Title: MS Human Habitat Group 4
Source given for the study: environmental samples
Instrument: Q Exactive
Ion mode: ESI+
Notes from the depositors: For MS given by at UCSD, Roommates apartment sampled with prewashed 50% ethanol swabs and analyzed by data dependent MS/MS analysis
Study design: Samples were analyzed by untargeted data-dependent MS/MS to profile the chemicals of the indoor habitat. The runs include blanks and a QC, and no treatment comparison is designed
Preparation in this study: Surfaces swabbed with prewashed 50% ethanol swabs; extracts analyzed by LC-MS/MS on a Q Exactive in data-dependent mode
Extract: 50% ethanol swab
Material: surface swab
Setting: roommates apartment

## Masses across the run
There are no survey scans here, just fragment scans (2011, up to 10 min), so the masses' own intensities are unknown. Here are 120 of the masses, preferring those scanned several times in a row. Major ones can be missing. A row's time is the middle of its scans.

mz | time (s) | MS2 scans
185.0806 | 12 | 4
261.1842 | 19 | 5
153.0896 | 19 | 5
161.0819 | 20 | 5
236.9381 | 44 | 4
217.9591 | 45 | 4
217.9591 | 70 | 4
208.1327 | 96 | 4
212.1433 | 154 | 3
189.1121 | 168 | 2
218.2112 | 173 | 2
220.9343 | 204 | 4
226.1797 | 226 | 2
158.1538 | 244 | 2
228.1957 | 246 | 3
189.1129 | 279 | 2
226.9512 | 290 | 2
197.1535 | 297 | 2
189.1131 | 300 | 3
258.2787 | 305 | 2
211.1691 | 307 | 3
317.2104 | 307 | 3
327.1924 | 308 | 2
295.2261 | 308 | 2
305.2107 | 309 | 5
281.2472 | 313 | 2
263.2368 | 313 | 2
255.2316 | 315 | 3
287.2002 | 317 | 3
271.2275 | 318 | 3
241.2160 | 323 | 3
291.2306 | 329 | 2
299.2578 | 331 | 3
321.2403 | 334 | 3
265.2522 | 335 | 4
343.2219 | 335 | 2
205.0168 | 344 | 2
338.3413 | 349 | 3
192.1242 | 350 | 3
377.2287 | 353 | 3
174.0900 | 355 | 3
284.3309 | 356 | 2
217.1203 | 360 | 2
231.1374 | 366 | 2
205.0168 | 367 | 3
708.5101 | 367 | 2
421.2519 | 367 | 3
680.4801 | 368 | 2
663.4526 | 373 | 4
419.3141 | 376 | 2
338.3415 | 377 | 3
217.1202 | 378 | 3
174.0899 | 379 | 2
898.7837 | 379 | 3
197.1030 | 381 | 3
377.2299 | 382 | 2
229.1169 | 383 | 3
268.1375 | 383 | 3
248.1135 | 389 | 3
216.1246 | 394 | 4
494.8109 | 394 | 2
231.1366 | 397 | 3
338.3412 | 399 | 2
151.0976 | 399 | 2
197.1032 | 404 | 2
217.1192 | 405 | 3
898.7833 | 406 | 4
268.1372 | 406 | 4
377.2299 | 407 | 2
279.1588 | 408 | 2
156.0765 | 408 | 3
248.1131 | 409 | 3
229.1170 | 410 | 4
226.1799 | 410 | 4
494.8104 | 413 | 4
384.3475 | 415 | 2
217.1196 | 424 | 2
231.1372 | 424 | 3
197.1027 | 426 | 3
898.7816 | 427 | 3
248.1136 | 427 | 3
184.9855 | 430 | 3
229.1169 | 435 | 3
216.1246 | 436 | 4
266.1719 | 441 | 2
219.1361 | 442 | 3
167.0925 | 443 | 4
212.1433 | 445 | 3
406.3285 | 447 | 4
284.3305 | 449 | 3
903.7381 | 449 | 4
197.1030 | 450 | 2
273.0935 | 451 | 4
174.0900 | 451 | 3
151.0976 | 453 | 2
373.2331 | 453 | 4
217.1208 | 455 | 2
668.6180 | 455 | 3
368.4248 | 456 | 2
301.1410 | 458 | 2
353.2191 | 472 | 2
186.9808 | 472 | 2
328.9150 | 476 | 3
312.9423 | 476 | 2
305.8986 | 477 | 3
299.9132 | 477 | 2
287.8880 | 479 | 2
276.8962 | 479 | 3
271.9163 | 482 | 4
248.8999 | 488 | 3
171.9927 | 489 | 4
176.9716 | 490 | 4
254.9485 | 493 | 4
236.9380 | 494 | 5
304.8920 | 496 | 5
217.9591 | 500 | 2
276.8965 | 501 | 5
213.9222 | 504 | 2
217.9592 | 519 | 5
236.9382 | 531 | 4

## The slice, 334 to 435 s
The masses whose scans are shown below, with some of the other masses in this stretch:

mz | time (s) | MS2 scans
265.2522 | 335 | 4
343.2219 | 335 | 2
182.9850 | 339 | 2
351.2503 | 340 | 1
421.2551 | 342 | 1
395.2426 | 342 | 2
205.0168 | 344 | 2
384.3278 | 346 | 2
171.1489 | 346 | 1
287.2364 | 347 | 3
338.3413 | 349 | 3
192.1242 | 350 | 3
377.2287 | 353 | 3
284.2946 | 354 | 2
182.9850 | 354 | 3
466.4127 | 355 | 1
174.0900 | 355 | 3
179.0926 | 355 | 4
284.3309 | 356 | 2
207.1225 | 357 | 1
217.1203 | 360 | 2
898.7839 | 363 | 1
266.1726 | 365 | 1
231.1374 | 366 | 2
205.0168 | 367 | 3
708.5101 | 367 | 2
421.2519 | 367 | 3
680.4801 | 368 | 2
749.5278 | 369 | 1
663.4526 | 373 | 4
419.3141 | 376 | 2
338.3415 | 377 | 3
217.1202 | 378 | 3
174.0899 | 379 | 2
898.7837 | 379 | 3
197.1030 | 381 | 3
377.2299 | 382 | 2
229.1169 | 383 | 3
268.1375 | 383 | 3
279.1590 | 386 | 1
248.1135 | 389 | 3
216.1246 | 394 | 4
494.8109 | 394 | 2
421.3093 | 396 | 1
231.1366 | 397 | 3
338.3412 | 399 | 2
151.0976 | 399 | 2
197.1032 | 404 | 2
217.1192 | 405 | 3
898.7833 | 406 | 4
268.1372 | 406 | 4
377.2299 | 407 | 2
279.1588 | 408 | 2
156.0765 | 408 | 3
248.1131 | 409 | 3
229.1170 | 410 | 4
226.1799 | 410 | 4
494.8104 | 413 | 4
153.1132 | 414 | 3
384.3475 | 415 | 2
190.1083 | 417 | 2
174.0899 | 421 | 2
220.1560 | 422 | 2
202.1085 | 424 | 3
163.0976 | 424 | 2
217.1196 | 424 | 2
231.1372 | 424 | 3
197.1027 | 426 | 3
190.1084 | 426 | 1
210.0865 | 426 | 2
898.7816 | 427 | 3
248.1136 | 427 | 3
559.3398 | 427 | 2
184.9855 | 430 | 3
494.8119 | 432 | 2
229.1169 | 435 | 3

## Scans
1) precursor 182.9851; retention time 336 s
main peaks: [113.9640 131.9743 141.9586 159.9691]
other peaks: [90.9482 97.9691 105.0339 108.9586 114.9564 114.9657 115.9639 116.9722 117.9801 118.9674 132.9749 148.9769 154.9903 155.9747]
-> Reads as inorganic or metal-containing ion. Confidence 0.80.

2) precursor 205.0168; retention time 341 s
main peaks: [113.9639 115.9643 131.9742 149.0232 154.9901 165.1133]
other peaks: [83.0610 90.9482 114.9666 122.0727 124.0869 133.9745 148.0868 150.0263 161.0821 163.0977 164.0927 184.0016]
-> Reads as iron adduct ion (FeC7H9N4+). Confidence 0.77.

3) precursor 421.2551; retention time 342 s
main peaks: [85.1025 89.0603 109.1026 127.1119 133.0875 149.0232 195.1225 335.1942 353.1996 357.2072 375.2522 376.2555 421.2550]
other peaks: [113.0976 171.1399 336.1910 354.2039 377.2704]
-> Mass differences fit CH2O2 to 375.2522. Small ions: 127.1119 C8H15O+, 89.0603 C4H9O2+.

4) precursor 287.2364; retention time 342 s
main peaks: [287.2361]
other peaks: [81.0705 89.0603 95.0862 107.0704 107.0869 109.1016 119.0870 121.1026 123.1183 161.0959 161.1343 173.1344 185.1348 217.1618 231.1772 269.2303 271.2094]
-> Composition C20H31O+; not identified further.

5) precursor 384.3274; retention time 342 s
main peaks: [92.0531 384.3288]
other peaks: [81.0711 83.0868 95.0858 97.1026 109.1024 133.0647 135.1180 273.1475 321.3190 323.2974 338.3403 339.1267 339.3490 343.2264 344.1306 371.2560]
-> Small ions: 95.0858 C7H11+.

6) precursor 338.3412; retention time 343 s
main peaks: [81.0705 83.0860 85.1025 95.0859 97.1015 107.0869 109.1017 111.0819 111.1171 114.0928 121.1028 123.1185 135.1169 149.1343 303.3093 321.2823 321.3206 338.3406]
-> Small ions: 135.1169 C10H15+, 111.1171 C8H15+, 109.1017 C8H13+, 97.1015 C7H13+, 95.0859 C7H11+, 83.0860 C6H11+, 81.0705 C6H9+. Ranked ion formulas (unconfirmed): C22H44NO+ 0.44.

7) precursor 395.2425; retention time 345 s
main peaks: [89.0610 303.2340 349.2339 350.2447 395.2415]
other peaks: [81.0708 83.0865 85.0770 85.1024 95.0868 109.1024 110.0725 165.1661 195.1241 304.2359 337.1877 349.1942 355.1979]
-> Tentative composition C20H36NaO6+.

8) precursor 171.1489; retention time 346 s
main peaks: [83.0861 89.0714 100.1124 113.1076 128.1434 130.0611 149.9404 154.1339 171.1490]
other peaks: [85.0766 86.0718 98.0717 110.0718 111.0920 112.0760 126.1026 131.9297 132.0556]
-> Tentative composition C9H19N2O+. Confidence 0.64.
Annotated peaks: 83.0861: C6H11+; 85.0766: C4H9N2+; 89.0714: C3H9N2O+; 100.1124: C6H14N+; 111.0920: C6H11N2+; 112.0760: C6H10NO+; 113.1076: C6H13N2+; 128.1434: C8H18N+; 171.1490: C9H19N2O+ (precursor)

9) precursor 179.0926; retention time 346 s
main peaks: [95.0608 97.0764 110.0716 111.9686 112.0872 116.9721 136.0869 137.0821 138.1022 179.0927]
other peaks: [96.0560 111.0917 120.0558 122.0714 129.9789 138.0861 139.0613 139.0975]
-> Likely formula C8H10N4O ([M+H]+, ion C8H11N4O+). Confidence 0.83.
Annotated peaks: 95.0608: C5H7N2+; 96.0560: C4H6N3+; 97.0764: C5H9N2+; 110.0716: C5H8N3+; 111.0917: C6H11N2+; 112.0872: C5H10N3+; 120.0558: C6H6N3+; 122.0714: C6H8N3+; 136.0869: C7H10N3+; 137.0821: C6H9N4+; 139.0613: C5H7N4O+; 179.0927: C8H11N4O+ (precursor)

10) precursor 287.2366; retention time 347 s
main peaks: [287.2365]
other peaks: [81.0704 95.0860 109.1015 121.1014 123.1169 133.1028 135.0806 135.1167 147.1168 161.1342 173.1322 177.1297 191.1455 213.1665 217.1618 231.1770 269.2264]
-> Composition C20H31O+; not identified further.

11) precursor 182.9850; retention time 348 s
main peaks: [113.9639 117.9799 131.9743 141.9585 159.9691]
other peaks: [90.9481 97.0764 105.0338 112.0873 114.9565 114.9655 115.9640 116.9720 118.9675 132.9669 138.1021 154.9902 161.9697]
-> Reads as inorganic or metal-containing ion. Confidence 0.80.

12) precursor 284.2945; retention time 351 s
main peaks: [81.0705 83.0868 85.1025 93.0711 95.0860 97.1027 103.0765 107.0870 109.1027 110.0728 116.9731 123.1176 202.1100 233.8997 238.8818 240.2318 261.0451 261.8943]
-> Small ions: 81.0705 C6H9+.

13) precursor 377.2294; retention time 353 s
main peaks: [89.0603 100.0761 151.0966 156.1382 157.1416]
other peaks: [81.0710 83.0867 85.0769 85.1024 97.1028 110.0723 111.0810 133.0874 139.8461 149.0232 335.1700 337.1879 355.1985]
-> Small ions: 100.0761 C5H10NO+, 89.0603 C4H9O2+.

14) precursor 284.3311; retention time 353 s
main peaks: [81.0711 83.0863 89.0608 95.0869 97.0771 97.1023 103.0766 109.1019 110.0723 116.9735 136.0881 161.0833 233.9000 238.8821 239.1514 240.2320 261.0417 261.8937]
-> Small ions: 83.0863 C6H11+.

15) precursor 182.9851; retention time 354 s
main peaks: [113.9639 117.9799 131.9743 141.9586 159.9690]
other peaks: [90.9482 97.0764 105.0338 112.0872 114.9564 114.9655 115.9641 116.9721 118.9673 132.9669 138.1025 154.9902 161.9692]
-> Reads as inorganic or metal-containing ion. Confidence 0.80.

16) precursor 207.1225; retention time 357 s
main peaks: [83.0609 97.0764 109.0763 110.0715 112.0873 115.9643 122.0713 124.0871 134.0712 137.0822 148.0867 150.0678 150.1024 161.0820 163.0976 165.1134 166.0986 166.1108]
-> Tentative composition C9H19O5+.

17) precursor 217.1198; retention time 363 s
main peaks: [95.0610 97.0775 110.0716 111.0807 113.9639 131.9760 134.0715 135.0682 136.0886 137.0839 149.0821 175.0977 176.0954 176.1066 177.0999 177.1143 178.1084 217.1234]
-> Small ions: 134.0715 C7H8N3+, 111.0807 C7H11O+, 110.0716 C5H8N3+, 95.0610 C5H7N2+.

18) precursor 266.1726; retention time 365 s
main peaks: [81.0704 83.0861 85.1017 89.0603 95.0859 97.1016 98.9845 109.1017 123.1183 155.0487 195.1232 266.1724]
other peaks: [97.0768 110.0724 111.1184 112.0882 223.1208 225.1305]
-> Small ions: 109.1017 C8H13+, 97.1016 C7H13+, 95.0859 C7H11+, 89.0603 C4H9O2+, 85.1017 C6H13+, 83.0861 C6H11+, 81.0704 C6H9+.

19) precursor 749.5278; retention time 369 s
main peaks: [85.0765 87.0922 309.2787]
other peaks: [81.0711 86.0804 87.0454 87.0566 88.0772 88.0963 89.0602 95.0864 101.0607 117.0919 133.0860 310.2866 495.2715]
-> Small ions: 89.0602 C4H9O2+, 87.0922 C4H11N2+, 85.0765 C4H9N2+.

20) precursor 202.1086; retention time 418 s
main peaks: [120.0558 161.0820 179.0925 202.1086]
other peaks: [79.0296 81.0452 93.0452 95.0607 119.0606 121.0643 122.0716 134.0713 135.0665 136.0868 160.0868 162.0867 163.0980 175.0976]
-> Composition C10H12N5+; not identified further. Confidence 0.99.
Annotated peaks: 79.0296: C4H3N2+; 93.0452: C5H5N2+; 120.0558: C6H6N3+; 122.0716: C6H8N3+; 134.0713: C7H8N3+; 136.0868: C7H10N3+; 161.0820: C8H9N4+; 163.0980: C8H11N4+; 175.0976: C9H11N4+; 202.1086: C10H12N5+ (precursor)

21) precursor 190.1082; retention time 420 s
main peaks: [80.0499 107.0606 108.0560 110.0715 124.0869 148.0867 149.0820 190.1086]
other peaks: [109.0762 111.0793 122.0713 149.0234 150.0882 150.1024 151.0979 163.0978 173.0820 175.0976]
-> Composition C9H12N5+; not identified further. Confidence 0.97.
Annotated peaks: 80.0499: C5H6N+; 107.0606: C6H7N2+; 108.0560: C5H6N3+; 109.0762: C6H9N2+; 110.0715: C5H8N3+; 122.0713: C6H8N3+; 124.0869: C6H10N3+; 148.0867: C8H10N3+; 149.0820: C7H9N4+; 150.1024: C8H12N3+; 151.0979: C7H11N4+; 163.0978: C8H11N4+; 173.0820: C9H9N4+; 190.1086: C9H12N5+ (precursor)

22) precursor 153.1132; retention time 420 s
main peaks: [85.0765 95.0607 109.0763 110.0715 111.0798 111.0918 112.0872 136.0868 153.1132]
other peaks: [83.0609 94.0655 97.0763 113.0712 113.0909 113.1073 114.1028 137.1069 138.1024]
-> Composition C7H13N4+; not identified further. Confidence 1.00.
Annotated peaks: 83.0609: C4H7N2+; 85.0765: C4H9N2+; 95.0607: C5H7N2+; 97.0763: C5H9N2+; 109.0763: C6H9N2+; 110.0715: C5H8N3+; 111.0918: C6H11N2+; 112.0872: C5H10N3+; 114.1028: C5H12N3+; 136.0868: C7H10N3+; 153.1132: C7H13N4+ (precursor)

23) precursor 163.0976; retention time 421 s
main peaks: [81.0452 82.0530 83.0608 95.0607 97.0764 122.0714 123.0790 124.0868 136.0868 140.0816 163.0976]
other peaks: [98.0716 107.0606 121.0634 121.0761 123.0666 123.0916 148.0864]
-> Composition C8H11N4+; not identified further. Confidence 1.00.
Annotated peaks: 81.0452: C4H5N2+; 83.0608: C4H7N2+; 95.0607: C5H7N2+; 97.0764: C5H9N2+; 98.0716: C4H8N3+; 107.0606: C6H7N2+; 121.0761: C7H9N2+; 122.0714: C6H8N3+; 123.0666: C5H7N4+; 123.0790: C6H9N3+•; 123.0916: C7H11N2+; 124.0868: C6H10N3+; 136.0868: C7H10N3+; 163.0976: C8H11N4+ (precursor)

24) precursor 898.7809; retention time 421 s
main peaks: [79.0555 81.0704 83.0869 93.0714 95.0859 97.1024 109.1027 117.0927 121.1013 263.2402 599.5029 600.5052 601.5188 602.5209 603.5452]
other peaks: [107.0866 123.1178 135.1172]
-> [M+NH4]+ of TG 54:5, C57H100O6 (rule-based lipid annotation).
Annotated peaks: 81.0704: C6H9+; 95.0859: C7H11+; 97.1024: C7H13+; 107.0866: C8H11+; 121.1013: C9H13+; 123.1178: C9H15+; 135.1172: C10H15+; 599.5029: C39H67O4+; 601.5188: C39H69O4+

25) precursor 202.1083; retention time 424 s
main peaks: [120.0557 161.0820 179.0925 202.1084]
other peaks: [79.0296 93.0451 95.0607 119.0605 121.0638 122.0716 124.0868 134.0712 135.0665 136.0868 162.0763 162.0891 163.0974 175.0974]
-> Composition C10H12N5+; not identified further. Confidence 0.99.
Annotated peaks: 79.0296: C4H3N2+; 93.0451: C5H5N2+; 120.0557: C6H6N3+; 122.0716: C6H8N3+; 134.0712: C7H8N3+; 136.0868: C7H10N3+; 161.0820: C8H9N4+; 163.0974: C8H11N4+; 175.0974: C9H11N4+; 202.1084: C10H12N5+ (precursor)

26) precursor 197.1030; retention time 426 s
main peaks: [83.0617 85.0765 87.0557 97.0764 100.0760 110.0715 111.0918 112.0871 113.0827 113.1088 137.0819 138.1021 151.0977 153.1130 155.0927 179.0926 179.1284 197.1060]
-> Likely formula C8H12N4O2 ([M+H]+, ion C8H13N4O2+). Confidence 0.84.
Annotated peaks: 85.0765: C4H9N2+; 87.0557: C3H7N2O+; 97.0764: C5H9N2+; 100.0760: C5H10NO+; 110.0715: C5H8N3+; 111.0918: C6H11N2+; 112.0871: C5H10N3+; 113.0827: C4H9N4+; 137.0819: C6H9N4+; 138.1021: C7H12N3+; 151.0977: C7H11N4+; 153.1130: C7H13N4+; 155.0927: C6H11N4O+; 179.0926: C8H11N4O+; 197.1060: C8H13N4O2+ (precursor)
Chance of each structure for C8H12N4O2 [M+H]+: 0.09 2-acetamido-3-(1H-imidazol-5-yl)propanamide, CC(=O)NC(Cc1cnc[nH]1)C(N)=O; 0.06 N-acetyl-2-amino-3-(1H-imidazol-5-yl)propanamide, CC(=O)NC(=O)C(N)Cc1cnc[nH]1; 0.03 CC(=N)NC(Cc1cnc[nH]1)C(=O)O (in silico); 0.82 something else

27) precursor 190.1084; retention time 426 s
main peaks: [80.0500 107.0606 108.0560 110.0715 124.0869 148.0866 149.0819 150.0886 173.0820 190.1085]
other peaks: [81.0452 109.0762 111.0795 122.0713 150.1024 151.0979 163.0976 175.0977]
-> Composition C9H12N5+; not identified further. Confidence 0.97.
Annotated peaks: 80.0500: C5H6N+; 81.0452: C4H5N2+; 107.0606: C6H7N2+; 108.0560: C5H6N3+; 109.0762: C6H9N2+; 110.0715: C5H8N3+; 122.0713: C6H8N3+; 124.0869: C6H10N3+; 148.0866: C8H10N3+; 149.0819: C7H9N4+; 150.1024: C8H12N3+; 151.0979: C7H11N4+; 163.0976: C8H11N4+; 173.0820: C9H9N4+; 190.1085: C9H12N5+ (precursor)

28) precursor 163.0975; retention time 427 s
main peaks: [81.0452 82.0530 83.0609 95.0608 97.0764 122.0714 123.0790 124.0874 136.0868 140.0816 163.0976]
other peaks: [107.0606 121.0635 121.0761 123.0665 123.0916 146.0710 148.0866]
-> Composition C8H11N4+; not identified further. Confidence 1.00.
Annotated peaks: 81.0452: C4H5N2+; 83.0609: C4H7N2+; 95.0608: C5H7N2+; 97.0764: C5H9N2+; 107.0606: C6H7N2+; 121.0761: C7H9N2+; 122.0714: C6H8N3+; 123.0665: C5H7N4+; 123.0790: C6H9N3+•; 123.0916: C7H11N2+; 124.0874: C6H10N3+; 136.0868: C7H10N3+; 146.0710: C8H8N3+; 163.0976: C8H11N4+ (precursor)

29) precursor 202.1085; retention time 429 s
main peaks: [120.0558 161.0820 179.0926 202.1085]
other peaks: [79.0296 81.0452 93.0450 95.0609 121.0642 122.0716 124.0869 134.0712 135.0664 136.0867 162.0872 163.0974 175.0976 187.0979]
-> Composition C10H12N5+; not identified further. Confidence 0.99.
Annotated peaks: 79.0296: C4H3N2+; 93.0450: C5H5N2+; 95.0609: C5H7N2+; 120.0558: C6H6N3+; 122.0716: C6H8N3+; 134.0712: C7H8N3+; 135.0664: C6H7N4+; 136.0867: C7H10N3+; 161.0820: C8H9N4+; 163.0974: C8H11N4+; 175.0976: C9H11N4+; 202.1085: C10H12N5+ (precursor)

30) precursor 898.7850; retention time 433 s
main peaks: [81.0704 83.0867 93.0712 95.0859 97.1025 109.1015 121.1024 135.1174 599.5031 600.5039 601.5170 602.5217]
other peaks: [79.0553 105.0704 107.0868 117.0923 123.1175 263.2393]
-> [M+NH4]+ of TG 54:5, C57H100O6 (rule-based lipid annotation).
Annotated peaks: 79.0553: C6H7+; 81.0704: C6H9+; 83.0867: C6H11+; 95.0859: C7H11+; 105.0704: C8H9+; 107.0868: C8H11+; 109.1015: C8H13+; 117.0923: C6H13O2+; 121.1024: C9H13+; 123.1175: C9H15+; 135.1174: C10H15+; 599.5031: C39H67O4+

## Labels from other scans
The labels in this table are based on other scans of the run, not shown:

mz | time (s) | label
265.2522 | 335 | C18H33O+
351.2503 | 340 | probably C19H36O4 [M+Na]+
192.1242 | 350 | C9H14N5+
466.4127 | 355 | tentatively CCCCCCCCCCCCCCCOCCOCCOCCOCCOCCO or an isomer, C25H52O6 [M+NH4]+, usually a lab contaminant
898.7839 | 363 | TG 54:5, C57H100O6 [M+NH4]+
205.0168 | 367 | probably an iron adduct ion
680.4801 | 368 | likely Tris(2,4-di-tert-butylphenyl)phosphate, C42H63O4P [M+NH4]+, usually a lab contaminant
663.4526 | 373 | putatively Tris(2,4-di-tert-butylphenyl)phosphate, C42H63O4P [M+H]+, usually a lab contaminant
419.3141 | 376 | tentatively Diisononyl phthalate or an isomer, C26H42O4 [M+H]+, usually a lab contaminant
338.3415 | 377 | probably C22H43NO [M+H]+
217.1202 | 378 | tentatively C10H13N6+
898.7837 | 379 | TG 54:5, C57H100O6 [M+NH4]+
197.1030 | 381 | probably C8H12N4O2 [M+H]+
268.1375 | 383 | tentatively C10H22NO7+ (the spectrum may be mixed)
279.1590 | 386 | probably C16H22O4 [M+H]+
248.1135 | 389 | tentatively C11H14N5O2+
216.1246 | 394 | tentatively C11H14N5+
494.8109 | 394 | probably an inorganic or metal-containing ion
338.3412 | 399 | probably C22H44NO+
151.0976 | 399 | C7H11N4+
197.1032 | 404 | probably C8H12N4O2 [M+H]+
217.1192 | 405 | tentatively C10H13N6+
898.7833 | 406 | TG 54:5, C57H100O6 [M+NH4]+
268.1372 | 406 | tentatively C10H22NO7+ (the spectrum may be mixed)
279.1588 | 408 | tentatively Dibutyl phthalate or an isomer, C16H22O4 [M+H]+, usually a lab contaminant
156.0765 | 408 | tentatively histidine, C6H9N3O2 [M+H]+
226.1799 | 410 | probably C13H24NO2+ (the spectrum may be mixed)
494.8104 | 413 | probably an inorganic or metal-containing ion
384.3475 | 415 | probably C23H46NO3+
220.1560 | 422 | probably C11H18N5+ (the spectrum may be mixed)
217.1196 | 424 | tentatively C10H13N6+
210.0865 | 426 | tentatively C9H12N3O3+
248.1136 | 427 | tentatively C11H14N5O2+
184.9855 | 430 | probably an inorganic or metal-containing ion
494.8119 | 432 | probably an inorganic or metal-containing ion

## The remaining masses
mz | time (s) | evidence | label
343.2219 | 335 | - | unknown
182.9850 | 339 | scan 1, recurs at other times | probably an inorganic or metal-containing ion (perhaps background, or a peak's tail)
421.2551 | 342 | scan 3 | unknown
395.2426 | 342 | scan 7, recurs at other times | tentatively C20H36NaO6+ (perhaps background, or a peak's tail)
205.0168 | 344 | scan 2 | probably an iron adduct ion
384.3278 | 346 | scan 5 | unknown
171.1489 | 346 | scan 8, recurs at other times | tentatively C9H19N2O+ (perhaps background, or a peak's tail)
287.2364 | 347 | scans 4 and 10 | probably C20H31O+
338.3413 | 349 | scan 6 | unknown
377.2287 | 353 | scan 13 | unknown
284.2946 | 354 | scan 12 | unknown
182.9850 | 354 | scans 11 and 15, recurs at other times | probably an inorganic or metal-containing ion (perhaps background, or a peak's tail)
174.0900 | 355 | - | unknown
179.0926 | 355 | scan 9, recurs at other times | probably C8H10N4O [M+H]+ (perhaps background, or a peak's tail)
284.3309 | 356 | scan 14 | unknown
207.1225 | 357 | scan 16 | tentatively C9H19O5+
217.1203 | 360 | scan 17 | unknown
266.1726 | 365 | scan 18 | unknown
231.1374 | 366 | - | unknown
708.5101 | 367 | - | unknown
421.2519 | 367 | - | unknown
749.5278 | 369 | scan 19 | unknown
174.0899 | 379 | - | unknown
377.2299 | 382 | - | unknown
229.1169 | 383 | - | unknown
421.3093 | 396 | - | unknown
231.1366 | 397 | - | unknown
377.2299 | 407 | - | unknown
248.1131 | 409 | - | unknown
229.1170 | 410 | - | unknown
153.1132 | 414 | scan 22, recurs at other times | C7H13N4+ (perhaps background, or a peak's tail)
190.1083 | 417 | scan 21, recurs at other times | C9H12N5+ (perhaps background, or a peak's tail)
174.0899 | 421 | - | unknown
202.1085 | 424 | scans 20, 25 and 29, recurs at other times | C10H12N5+ (perhaps background, or a peak's tail)
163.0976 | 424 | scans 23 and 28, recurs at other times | C8H11N4+ (perhaps background, or a peak's tail)
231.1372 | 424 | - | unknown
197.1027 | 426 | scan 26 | probably C8H12N4O2 [M+H]+
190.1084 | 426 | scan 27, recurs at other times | C9H12N5+ (perhaps background, or a peak's tail)
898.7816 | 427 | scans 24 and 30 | TG 54:5, C57H100O6 [M+NH4]+
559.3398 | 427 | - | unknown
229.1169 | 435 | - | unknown